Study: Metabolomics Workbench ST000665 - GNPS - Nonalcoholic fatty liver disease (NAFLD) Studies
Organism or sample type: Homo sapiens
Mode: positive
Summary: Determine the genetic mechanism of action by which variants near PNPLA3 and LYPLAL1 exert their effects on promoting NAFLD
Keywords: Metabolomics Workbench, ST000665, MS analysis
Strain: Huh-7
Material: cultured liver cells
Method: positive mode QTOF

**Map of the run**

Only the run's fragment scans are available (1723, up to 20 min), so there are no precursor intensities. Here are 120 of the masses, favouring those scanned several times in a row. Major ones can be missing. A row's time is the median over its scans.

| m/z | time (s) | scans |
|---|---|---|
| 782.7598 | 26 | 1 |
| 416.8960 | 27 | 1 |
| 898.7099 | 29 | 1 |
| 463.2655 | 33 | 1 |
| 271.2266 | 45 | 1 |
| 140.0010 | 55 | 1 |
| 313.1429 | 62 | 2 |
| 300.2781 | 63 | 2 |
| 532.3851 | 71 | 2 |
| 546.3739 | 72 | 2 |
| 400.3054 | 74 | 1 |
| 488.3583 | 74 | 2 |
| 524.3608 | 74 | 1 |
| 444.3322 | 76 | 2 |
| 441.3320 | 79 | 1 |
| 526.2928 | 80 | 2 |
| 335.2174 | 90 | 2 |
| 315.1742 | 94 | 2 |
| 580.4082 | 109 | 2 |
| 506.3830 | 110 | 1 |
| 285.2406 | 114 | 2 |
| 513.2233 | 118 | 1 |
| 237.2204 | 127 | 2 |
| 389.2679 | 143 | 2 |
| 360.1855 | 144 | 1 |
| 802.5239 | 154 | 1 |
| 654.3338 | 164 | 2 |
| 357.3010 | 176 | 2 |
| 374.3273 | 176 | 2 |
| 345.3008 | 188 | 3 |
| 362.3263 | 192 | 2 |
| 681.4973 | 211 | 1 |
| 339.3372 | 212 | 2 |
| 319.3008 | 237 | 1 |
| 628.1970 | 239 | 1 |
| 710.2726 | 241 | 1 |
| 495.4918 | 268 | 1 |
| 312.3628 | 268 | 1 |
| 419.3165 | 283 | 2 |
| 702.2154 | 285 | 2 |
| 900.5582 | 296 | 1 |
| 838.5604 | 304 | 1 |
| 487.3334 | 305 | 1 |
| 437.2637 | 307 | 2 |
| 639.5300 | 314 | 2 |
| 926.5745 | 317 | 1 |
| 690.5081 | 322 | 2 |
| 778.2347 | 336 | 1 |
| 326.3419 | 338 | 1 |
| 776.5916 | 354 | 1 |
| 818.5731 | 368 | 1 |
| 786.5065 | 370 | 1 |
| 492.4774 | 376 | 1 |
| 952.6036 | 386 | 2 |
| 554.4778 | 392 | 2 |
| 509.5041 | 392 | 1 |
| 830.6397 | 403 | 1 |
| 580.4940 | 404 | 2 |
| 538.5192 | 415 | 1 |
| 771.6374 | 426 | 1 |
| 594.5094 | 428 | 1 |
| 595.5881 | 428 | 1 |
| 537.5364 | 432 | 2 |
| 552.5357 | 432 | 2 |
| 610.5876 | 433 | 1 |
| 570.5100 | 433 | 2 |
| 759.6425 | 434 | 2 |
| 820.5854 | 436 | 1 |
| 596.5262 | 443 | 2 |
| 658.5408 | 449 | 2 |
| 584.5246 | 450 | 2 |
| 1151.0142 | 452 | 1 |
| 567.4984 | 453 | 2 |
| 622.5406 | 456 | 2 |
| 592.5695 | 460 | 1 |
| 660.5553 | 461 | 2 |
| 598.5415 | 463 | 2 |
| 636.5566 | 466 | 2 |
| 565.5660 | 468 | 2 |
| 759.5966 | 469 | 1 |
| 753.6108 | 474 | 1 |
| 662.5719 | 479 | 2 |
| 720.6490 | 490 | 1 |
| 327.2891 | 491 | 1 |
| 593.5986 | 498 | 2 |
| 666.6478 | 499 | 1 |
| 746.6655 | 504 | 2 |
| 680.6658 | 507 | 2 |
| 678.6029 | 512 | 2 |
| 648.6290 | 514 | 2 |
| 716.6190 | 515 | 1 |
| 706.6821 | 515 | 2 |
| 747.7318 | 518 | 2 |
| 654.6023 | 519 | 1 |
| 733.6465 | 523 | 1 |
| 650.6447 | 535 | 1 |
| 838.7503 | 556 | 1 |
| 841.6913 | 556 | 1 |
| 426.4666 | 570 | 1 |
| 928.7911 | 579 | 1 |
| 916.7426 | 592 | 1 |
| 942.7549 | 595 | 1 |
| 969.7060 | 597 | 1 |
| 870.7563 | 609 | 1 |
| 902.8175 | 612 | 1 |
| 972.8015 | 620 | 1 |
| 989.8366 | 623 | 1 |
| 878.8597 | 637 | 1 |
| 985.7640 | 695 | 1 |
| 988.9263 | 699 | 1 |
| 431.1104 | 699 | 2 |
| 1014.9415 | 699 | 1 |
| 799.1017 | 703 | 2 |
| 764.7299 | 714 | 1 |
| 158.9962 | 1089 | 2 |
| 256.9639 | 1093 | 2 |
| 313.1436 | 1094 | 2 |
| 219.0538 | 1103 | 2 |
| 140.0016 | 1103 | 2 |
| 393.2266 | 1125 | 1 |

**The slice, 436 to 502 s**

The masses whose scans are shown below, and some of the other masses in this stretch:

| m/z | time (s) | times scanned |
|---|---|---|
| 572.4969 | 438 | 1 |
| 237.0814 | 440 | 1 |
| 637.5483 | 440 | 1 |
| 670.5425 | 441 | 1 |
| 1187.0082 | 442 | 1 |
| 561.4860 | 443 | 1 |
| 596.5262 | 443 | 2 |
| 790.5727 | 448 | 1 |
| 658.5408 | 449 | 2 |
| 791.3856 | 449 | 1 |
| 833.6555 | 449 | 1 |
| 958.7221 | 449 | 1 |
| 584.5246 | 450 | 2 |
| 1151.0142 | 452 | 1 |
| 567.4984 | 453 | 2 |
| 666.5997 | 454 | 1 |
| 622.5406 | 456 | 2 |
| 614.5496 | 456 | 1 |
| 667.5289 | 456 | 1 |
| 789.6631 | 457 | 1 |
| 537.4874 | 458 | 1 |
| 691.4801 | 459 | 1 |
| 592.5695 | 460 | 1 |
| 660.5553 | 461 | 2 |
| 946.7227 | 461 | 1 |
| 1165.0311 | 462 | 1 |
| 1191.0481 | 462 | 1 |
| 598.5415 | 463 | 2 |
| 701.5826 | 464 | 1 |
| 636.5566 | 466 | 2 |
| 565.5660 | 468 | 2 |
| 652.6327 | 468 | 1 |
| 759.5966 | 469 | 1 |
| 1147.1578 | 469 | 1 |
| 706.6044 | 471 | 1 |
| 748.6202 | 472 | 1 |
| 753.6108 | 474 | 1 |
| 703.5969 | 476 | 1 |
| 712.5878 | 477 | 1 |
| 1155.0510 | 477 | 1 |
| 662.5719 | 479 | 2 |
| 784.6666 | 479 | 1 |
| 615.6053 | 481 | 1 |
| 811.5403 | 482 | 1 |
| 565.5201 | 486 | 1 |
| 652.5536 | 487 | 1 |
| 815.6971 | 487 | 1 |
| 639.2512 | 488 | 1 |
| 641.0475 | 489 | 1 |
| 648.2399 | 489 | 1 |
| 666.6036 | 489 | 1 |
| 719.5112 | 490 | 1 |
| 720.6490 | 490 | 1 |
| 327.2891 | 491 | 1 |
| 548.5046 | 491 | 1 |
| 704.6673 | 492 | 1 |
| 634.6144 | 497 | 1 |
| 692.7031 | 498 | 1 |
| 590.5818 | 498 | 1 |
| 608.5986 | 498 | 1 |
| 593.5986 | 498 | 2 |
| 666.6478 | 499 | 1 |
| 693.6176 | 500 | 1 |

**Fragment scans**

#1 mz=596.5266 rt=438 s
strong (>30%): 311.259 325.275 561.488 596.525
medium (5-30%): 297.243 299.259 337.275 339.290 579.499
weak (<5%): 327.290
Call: Lipid: DG 16:1_17:1 (C36H66O5, [M+NH4]+).
Fragment ions:
  m/z 297.243 C18H33O3+
  m/z 299.259 C18H35O3+
  m/z 311.259 C19H35O3+
  m/z 325.275 C20H37O3+
  m/z 337.275 C21H37O3+
  m/z 339.290 C21H39O3+
  m/z 561.488 C36H65O4+ (H2O + NH3 lost)
  m/z 579.499 C36H67O5+ (NH3 lost)
  m/z 596.525 C36H70NO5+ (precursor)

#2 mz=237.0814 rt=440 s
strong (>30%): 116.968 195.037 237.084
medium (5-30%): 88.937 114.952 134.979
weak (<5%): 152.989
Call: Likely inorganic or metal-containing ion.

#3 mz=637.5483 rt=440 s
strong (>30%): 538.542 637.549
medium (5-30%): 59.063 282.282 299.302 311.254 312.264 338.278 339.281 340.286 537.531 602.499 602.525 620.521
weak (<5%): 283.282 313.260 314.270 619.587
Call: Best ion formula, uncertain: C38H73N2O5+. This ion alone may not settle the call.

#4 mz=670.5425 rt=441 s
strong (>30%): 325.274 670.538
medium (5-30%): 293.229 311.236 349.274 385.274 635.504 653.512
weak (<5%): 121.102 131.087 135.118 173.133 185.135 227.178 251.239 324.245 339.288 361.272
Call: Best ion formula, uncertain: C42H72NO5+.
Fragment ions:
  m/z 251.239 C17H31O+
  m/z 293.229 C22H29+
  m/z 311.236 C22H31O+
  m/z 325.274 C20H37O3+
  m/z 349.274 C22H37O3+
  m/z 385.274 C25H37O3+
  m/z 635.504 C42H67O4+ (H2O + NH3 lost)
  m/z 653.512 C42H69O5+ (NH3 lost)
  m/z 670.538 C42H72NO5+ (precursor)

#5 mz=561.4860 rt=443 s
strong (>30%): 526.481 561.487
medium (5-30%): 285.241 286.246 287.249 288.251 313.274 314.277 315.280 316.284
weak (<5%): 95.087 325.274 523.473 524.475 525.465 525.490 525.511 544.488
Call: Best ion formula, uncertain: C36H65O4+.

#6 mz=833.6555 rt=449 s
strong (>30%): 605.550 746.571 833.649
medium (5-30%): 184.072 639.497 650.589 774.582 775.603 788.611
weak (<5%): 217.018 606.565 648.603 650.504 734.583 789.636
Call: Best ion formula, uncertain: C47H91N2NaO6P+.
Fragment ions:
  m/z 774.582 C44H82NNaO6P+ (C3H9N lost)
  m/z 775.603 C45H85NaO6P+ (C2H6N2 lost)
  m/z 788.611 C46H86NaO6P+•
  m/z 833.649 C47H91N2NaO6P+ (precursor)

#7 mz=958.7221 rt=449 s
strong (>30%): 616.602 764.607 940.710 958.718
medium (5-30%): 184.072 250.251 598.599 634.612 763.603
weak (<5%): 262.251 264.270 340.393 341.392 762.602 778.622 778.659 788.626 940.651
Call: Likely the lipid Hex2Cer 41:2;O2 (C53H99NO13, [M+H]+).
Fragment ions:
  m/z 340.393 C23H50N+
  m/z 616.602 C41H78NO2+
  m/z 634.612 C41H80NO3+
  m/z 764.607 C45H82NO8+
  m/z 778.659 C47H88NO7+
  m/z 788.626 C44H86NO10+
  m/z 940.710 C53H98NO12+ (H2O lost)
  m/z 958.718 C53H100NO13+ (precursor)

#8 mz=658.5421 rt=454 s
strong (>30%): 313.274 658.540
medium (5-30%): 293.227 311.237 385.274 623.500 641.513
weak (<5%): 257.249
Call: Lipid: DG 16:0_22:6 (C41H68O5, [M+NH4]+).
Fragment ions:
  m/z 293.227 C22H29+
  m/z 311.237 C22H31O+
  m/z 313.274 C19H37O3+
  m/z 385.274 C25H37O3+
  m/z 641.513 C41H69O5+ (NH3 lost)
  m/z 658.540 C41H72NO5+ (precursor)

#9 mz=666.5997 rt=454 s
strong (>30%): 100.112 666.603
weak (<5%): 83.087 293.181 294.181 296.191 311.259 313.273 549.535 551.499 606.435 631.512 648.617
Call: Low-mass fragments fit 100.112 C6H14N+, 83.087 C6H11+.

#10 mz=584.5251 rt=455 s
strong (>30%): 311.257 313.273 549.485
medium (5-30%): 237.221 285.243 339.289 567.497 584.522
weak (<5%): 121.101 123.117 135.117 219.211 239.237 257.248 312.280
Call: DG 16:0_16:1, C35H66O5, [M+NH4]+; diacylglycerol by its class-specific fragments.
Fragment ions:
  m/z 219.211 C16H27+
  m/z 237.221 C16H29O+
  m/z 239.237 C16H31O+
  m/z 257.248 C16H33O2+
  m/z 285.243 C17H33O3+
  m/z 311.257 C19H35O3+
  m/z 313.273 C19H37O3+
  m/z 339.289 C21H39O3+
  m/z 567.497 C35H67O5+ (NH3 lost)
  m/z 584.522 C35H70NO5+ (precursor)

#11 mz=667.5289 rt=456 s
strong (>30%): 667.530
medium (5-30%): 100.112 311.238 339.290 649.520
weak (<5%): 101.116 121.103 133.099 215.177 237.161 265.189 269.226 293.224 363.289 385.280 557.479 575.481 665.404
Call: Mass differences fit H2O to 649.520. Low-mass fragments fit 100.112 C6H14N+.

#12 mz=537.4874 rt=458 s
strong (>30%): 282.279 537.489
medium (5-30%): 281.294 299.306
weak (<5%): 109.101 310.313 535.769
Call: Best ion formula, uncertain: C34H65O4+. This ion alone may not settle the call.

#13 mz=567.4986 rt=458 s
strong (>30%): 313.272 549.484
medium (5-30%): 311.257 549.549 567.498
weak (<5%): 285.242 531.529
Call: Elutes with scan 10, and together they fit one molecule, C35H66O5, as [M+NH4]+ there and [M+H]+ here. So this ion is probably C35H67O5+.
Fragment ions:
  m/z 311.257 C19H35O3+
  m/z 313.272 C19H37O3+
  m/z 567.498 C35H67O5+ (precursor)

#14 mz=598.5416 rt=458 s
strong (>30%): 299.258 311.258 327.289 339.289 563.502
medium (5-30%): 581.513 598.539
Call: [M+NH4]+ of DG 33:1, C36H68O5 (rule-based lipid annotation).
Fragment ions:
  m/z 299.258 C18H35O3+
  m/z 311.258 C19H35O3+
  m/z 327.289 C20H39O3+
  m/z 339.289 C21H39O3+
  m/z 563.502 C36H67O4+ (H2O + NH3 lost)
  m/z 581.513 C36H69O5+ (NH3 lost)
  m/z 598.539 C36H72NO5+ (precursor)

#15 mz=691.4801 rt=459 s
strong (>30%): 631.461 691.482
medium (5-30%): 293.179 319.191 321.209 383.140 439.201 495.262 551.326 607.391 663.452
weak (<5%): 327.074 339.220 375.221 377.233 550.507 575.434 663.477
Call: Mass differences fit C2H4 to 663.452, C2H4O2 to 631.461.

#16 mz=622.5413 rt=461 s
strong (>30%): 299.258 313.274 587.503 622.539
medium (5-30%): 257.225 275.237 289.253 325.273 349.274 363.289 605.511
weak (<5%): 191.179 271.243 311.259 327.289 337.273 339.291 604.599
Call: Lipid: DG 35:3 (C38H68O5, [M+NH4]+).
Fragment ions:
  m/z 257.225 C19H29+
  m/z 275.237 C19H31O+
  m/z 289.253 C20H33O+
  m/z 299.258 C18H35O3+
  m/z 313.274 C19H37O3+
  m/z 325.273 C20H37O3+
  m/z 349.274 C22H37O3+
  m/z 363.289 C23H39O3+
  m/z 587.503 C38H67O4+ (H2O + NH3 lost)
  m/z 622.539 C38H72NO5+ (precursor)

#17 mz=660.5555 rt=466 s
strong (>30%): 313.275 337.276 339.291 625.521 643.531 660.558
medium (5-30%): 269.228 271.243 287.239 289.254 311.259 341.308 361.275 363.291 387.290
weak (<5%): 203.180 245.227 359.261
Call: Fragments are those of a diacylglycerol. Mass fits DG 38:5, C41H70O5, as [M+NH4]+. Sum composition; the individual chains are not resolved.
Fragment ions:
  m/z 203.180 C15H23+
  m/z 245.227 C18H29+
  m/z 269.228 C20H29+
  m/z 271.243 C20H31+
  m/z 287.239 C20H31O+
  m/z 289.254 C20H33O+
  m/z 311.259 C19H35O3+
  m/z 313.275 C19H37O3+
  m/z 337.276 C21H37O3+
  m/z 339.291 C21H39O3+
  m/z 341.308 C21H41O3+
  m/z 361.275 C23H37O3+
  m/z 363.291 C23H39O3+
  m/z 387.290 C25H39O3+
  m/z 625.521 C41H69O4+ (H2O + NH3 lost)
  m/z 643.531 C41H71O5+ (NH3 lost)
  m/z 660.558 C41H74NO5+ (precursor)

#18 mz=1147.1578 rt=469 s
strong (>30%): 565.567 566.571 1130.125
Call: Ion formula C72H148N5O4+; adduct and structure open. This ion alone may not settle the call. Some main peaks are unassigned, so the spectrum may be mixed.

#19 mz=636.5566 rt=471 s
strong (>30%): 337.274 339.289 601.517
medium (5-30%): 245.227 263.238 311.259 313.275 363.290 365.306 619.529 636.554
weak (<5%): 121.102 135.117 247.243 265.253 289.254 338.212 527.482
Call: Lipid: DG 18:1_18:2 (C39H70O5, [M+NH4]+).
Fragment ions:
  m/z 245.227 C18H29+
  m/z 263.238 C18H31O+
  m/z 265.253 C18H33O+
  m/z 311.259 C19H35O3+
  m/z 313.275 C19H37O3+
  m/z 337.274 C21H37O3+
  m/z 339.289 C21H39O3+
  m/z 363.290 C23H39O3+
  m/z 365.306 C23H41O3+
  m/z 601.517 C39H69O4+ (H2O + NH3 lost)
  m/z 619.529 C39H71O5+ (NH3 lost)
  m/z 636.554 C39H74NO5+ (precursor)

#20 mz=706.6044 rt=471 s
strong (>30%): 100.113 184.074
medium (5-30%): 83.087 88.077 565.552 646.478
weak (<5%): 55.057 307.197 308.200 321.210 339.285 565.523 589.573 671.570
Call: Low-mass fragments fit 100.113 C6H14N+, 88.077 C4H10NO+.

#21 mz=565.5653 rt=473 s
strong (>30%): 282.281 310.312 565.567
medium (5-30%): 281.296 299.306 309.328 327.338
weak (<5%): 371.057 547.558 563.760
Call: [M+H]+ of C36H72N2O2; probably N-[2-(hexadecanoylamino)ethyl]octadecanamide, CCCCCCCCCCCCCCCCCC(=O)NCCNC(=O)CCCCCCCCCCCCCCC or a near isomer. Class: Fatty Acyls.
Fragment ions:
  m/z 281.296 C18H37N2+
  m/z 282.281 C18H36NO+
  m/z 299.306 C18H39N2O+
  m/z 309.328 C20H41N2+
  m/z 310.312 C20H40NO+
  m/z 327.338 C20H43N2O+
  m/z 547.558 C36H71N2O+ (H2O lost)
  m/z 565.567 C36H73N2O2+ (precursor)

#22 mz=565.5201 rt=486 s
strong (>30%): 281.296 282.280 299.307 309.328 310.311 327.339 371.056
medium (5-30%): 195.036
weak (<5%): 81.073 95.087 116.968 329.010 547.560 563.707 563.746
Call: Ion formula C36H69O4+; adduct and structure open. This ion alone may not settle the call.

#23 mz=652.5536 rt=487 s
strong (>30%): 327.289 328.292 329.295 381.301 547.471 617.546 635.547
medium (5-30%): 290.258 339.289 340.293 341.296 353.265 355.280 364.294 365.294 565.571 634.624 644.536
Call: Best ion formula, uncertain: C39H74NO6+. This scan alone may not settle the call.
Fragment ions:
  m/z 327.289 C20H39O3+
  m/z 339.289 C21H39O3+
  m/z 365.294 C22H39NO3+•
  m/z 381.301 C23H41O4+
  m/z 547.471 C35H63O4+
  m/z 635.547 C39H73NO5+•

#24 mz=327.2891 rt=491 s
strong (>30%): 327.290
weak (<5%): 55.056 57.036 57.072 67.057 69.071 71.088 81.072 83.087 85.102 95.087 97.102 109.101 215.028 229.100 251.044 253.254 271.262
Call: Best ion formula, uncertain: C20H39O3+. This scan alone may not settle the call.

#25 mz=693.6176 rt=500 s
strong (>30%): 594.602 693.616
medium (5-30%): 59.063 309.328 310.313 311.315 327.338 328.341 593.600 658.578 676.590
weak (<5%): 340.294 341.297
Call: Best ion formula, uncertain: C42H81N2O5+. This ion alone may not settle the call.

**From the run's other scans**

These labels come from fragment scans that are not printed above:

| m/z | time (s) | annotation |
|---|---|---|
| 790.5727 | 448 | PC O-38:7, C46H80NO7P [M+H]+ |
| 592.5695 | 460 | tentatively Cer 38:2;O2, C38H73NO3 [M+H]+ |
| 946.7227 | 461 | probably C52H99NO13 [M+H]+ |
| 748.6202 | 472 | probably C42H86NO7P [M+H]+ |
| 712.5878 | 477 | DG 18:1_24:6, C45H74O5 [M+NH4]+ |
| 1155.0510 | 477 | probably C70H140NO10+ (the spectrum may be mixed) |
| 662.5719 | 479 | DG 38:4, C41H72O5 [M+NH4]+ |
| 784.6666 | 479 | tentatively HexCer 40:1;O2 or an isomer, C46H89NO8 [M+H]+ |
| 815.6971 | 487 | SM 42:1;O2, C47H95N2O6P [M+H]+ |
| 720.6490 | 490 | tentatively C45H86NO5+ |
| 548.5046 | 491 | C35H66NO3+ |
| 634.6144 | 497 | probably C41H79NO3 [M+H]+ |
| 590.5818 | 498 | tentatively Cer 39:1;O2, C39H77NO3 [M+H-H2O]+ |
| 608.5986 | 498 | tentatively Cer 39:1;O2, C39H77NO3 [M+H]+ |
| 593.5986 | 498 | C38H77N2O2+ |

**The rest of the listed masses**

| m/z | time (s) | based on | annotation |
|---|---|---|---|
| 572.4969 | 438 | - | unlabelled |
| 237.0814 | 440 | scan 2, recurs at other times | probably an inorganic or metal-containing ion (perhaps background, or a peak's tail) |
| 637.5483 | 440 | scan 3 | tentatively C38H73N2O5+ |
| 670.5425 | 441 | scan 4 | tentatively C42H72NO5+ |
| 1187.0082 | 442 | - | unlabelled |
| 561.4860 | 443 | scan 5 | tentatively C36H65O4+ |
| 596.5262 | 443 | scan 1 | DG 16:1_17:1, C36H66O5 [M+NH4]+ |
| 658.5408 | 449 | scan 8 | DG 16:0_22:6, C41H68O5 [M+NH4]+ |
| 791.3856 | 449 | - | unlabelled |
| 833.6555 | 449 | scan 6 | tentatively C47H91N2NaO6P+ |
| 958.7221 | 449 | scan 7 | likely Hex2Cer 41:2;O2, C53H99NO13 [M+H]+ |
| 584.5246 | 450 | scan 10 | DG 16:0_16:1, C35H66O5 [M+NH4]+ |
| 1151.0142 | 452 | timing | probably [2M+NH4]+ of the molecule that gives 584.5246 (DG 16:0_16:1) |
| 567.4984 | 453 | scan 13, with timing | probably [M+H]+ of the molecule that gives 584.5246 (DG 16:0_16:1) |
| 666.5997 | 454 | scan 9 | unlabelled |
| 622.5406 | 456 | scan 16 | DG 35:3, C38H68O5 [M+NH4]+ |
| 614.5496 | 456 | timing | probably [M+Na]+ of the molecule that gives 592.5695 (tentatively Cer 38:2;O2) |
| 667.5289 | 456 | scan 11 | unlabelled |
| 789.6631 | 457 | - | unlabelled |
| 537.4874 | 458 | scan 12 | tentatively C34H65O4+ |
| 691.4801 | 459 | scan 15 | unlabelled |
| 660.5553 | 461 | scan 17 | DG 38:5, C41H70O5 [M+NH4]+ |
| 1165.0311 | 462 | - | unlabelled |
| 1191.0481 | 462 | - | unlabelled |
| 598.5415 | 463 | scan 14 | DG 33:1, C36H68O5 [M+NH4]+ |
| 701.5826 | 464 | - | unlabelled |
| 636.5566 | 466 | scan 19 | DG 18:1_18:2, C39H70O5 [M+NH4]+ |
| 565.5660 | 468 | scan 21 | likely N-[2-(hexadecanoylamino)ethyl]octadecanamide or an isomer, C36H72N2O2 [M+H]+, usually a lab contaminant |
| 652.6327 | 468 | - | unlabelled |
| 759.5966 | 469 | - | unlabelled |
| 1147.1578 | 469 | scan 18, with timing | probably [2M+NH4]+ of the molecule that gives 565.5660 (likely N-[2-(hexadecanoylamino)ethyl]octadecanamide or an isomer), usually a lab contaminant |
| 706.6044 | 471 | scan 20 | unlabelled |
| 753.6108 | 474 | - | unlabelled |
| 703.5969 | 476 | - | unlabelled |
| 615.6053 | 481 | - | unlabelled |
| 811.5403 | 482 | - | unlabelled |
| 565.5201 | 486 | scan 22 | probably C36H69O4+ |
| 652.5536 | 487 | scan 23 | tentatively C39H74NO6+ |
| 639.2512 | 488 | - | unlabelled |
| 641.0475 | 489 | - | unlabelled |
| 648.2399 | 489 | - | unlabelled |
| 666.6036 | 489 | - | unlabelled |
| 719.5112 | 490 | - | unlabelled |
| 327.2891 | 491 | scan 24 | tentatively C20H39O3+ |
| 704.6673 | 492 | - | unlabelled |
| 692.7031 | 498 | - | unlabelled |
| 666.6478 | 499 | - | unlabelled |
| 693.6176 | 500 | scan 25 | tentatively C42H81N2O5+ |

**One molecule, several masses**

- At 450 s, 3 masses probably come from one molecule, DG 16:0_16:1 (C35H66O5): 584.5246 [M+NH4]+, 567.4984 [M+H]+ and 1151.0142 [2M+NH4]+.
- At 460 s, 2 masses probably come from one molecule, tentatively Cer 38:2;O2 (C38H73NO3): 592.5695 [M+H]+ and 614.5496 [M+Na]+.
- At 468 s, 2 masses probably come from one molecule, likely N-[2-(hexadecanoylamino)ethyl]octadecanamide or an isomer (C36H72N2O2), usually a lab contaminant: 565.5660 [M+H]+ and 1147.1578 [2M+NH4]+.